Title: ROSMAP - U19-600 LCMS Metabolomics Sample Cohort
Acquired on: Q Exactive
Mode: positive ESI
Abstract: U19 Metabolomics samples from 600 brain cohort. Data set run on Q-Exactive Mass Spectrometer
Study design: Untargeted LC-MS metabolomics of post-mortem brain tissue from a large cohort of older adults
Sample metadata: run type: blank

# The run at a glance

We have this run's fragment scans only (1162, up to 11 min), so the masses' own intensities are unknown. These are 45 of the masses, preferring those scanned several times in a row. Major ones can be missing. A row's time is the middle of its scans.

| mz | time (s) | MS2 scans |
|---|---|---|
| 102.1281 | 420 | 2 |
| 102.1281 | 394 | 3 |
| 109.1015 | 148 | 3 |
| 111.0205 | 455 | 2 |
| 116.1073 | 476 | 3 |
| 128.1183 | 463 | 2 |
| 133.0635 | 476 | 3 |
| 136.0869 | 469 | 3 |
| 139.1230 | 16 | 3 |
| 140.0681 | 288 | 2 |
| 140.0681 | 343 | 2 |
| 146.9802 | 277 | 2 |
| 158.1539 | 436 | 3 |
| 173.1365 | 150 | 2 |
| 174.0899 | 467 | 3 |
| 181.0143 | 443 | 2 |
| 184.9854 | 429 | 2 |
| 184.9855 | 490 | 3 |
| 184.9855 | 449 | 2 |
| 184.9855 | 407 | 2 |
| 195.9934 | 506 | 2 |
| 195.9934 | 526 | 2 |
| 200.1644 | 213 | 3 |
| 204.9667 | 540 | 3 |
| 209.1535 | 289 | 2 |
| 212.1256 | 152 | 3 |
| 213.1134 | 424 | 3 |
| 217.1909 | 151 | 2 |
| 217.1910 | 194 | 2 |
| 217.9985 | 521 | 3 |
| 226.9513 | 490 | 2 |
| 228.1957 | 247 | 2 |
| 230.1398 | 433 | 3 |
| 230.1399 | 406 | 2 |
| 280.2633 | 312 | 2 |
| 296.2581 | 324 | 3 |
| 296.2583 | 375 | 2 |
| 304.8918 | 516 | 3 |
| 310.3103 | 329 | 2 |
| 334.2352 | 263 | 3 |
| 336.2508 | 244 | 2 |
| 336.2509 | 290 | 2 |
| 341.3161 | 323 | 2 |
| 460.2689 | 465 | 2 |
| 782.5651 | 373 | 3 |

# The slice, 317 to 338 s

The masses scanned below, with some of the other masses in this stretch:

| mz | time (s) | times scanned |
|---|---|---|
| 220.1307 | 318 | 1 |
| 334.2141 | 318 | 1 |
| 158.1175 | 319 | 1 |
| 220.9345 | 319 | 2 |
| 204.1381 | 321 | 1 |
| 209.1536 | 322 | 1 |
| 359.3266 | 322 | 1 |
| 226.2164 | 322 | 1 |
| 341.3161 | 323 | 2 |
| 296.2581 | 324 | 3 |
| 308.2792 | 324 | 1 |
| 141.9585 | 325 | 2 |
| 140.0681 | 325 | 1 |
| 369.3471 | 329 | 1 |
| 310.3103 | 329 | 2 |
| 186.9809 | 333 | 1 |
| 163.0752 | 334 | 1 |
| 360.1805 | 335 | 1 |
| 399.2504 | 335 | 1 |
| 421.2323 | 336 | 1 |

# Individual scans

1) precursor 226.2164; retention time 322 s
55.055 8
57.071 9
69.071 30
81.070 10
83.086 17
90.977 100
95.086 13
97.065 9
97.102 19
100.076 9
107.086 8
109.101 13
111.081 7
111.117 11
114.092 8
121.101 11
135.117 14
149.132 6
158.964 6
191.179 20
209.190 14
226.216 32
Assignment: Fragments: 191.179 C14H23+, 69.071 C5H9+. Ion formula C14H28NO+; adduct and structure open. Estimated probability 0.99.

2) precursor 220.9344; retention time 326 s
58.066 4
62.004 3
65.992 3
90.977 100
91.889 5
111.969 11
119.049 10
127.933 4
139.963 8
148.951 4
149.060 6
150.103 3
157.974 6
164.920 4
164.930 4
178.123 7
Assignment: Likely inorganic or metal-containing ion. Estimated probability 0.80.

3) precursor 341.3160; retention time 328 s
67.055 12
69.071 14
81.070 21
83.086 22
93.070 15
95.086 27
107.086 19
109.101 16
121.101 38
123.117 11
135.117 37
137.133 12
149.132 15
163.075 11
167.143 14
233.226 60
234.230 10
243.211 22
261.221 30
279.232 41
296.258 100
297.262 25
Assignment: Tentative composition C20H41N2O2+. This scan alone may not settle the call. Estimated probability 0.73.
Possible structures for C20H40N2O2 [M+H]+ (probability):
- CC(C)CCC(CC(=O)NCCCN(C)C)C1CCOC(C)(C)C1: 0.20
- not listed: 0.80

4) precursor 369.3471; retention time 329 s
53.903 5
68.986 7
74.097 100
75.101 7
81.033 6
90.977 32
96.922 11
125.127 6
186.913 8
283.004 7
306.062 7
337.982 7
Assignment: Ion formula C22H45N2O2+; adduct and structure open. This scan alone may not settle the call. Estimated probability 0.93.

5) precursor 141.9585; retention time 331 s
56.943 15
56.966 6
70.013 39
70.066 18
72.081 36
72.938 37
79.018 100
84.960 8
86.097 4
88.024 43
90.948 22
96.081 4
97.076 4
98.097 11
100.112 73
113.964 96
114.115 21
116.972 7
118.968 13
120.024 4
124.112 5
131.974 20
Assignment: Likely iron adduct ion: FeC3H4NO2+. This scan alone may not settle the call. Estimated probability 0.95.

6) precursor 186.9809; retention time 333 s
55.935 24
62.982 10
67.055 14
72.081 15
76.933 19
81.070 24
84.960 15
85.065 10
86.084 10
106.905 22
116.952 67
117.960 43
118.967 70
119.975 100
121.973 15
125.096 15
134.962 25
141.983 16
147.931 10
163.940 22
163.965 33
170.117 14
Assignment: Likely inorganic or metal-containing ion. Estimated probability 0.80.

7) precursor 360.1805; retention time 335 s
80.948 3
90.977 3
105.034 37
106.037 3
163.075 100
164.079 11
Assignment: Assigned product ions: 163.075 C10H11O2+, 105.034 C7H5O+. Tentatively Di(propylene glycol) dibenzoate, CC(COCC(C)OC(=O)c1ccccc1)OC(=O)c1ccccc1 (C20H22O5, [M+NH4]+). Estimated probability 0.63.
Possible structures for C20H22O5 [M+NH4]+ (probability):
- Di(propylene glycol) dibenzoate, CC(COCC(C)OC(=O)c1ccccc1)OC(=O)c1ccccc1: 0.63
- 2-(2-benzoyloxypropoxy)propyl benzoate, CC(COC(=O)c1ccccc1)OCC(C)OC(=O)c1ccccc1: 0.14
- 2-(1-benzoyloxypropan-2-yloxy)propyl benzoate, CC(COC(=O)c1ccccc1)OC(C)COC(=O)c1ccccc1: 0.06
- 3-(3-benzoyloxypropoxy)propyl benzoate, O=C(OCCCOCCCOC(=O)c1ccccc1)c1ccccc1: 0.04
- not listed: 0.13

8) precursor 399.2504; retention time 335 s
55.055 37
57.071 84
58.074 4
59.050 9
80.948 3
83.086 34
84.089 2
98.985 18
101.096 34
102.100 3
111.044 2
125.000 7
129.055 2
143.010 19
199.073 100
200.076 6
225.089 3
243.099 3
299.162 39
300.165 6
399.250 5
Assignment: Fragments: 199.073 C6H16O5P+, 57.071 C4H9+. C18H39O7P, seen as [M+H]+; assigned to Tri(butoxyethyl)phosphate, CCCCOCCOP(=O)(OCCOCCCC)OCCOCCCC. Estimated probability 0.97.
Possible structures for C18H39O7P [M+H]+ (probability):
- Tri(butoxyethyl)phosphate, CCCCOCCOP(=O)(OCCOCCCC)OCCOCCCC: 0.97
- not listed: 0.03

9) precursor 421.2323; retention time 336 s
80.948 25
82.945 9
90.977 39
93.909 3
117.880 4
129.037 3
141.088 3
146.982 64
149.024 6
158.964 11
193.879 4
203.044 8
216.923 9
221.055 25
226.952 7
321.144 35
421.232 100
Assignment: Elutes with scan 8, and together they fit one molecule, C18H39O7P, as [M+H]+ there and [M+Na]+ here. Tentatively Tri(butoxyethyl)phosphate, CCCCOCCOP(=O)(OCCOCCCC)OCCOCCCC (C18H39O7P, [M+Na]+). This scan alone may not settle the call. Estimated probability 0.52.
Possible structures for C18H39O7P [M+Na]+ (probability):
- Tri(butoxyethyl)phosphate, CCCCOCCOP(=O)(OCCOCCCC)OCCOCCCC: 0.55
- not listed: 0.45

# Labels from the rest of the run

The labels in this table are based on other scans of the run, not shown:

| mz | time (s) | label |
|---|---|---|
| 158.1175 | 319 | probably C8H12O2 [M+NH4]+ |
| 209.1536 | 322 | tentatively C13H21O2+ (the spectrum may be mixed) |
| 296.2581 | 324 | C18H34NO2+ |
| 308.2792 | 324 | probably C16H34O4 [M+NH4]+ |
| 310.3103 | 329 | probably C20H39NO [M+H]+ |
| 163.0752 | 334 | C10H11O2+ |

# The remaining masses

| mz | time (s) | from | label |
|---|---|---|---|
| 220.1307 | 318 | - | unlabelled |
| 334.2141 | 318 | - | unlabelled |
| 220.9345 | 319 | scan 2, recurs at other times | probably an inorganic or metal-containing ion (perhaps background, or a peak's tail) |
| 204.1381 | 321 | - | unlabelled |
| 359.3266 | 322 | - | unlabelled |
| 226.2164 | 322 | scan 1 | C14H28NO+ |
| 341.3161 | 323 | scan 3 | tentatively C20H41N2O2+ |
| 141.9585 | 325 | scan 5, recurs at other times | probably an iron adduct ion (perhaps background, or a peak's tail) |
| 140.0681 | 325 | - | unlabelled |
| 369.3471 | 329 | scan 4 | probably C22H45N2O2+ |
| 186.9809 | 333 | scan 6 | probably an inorganic or metal-containing ion |
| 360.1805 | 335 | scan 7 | tentatively Di(propylene glycol) dibenzoate, C20H22O5 [M+NH4]+, usually a lab contaminant |
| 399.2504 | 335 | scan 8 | Tri(butoxyethyl)phosphate, C18H39O7P [M+H]+, usually a lab contaminant |
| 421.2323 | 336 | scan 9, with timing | probably [M+Na]+ of the molecule that gives 399.2504 (Tri(butoxyethyl)phosphate), usually a lab contaminant |

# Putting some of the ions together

- At 335 s, 2 masses probably come from one molecule, Tri(butoxyethyl)phosphate (C18H39O7P), usually a lab contaminant: 399.2504 [M+H]+ and 421.2323 [M+Na]+.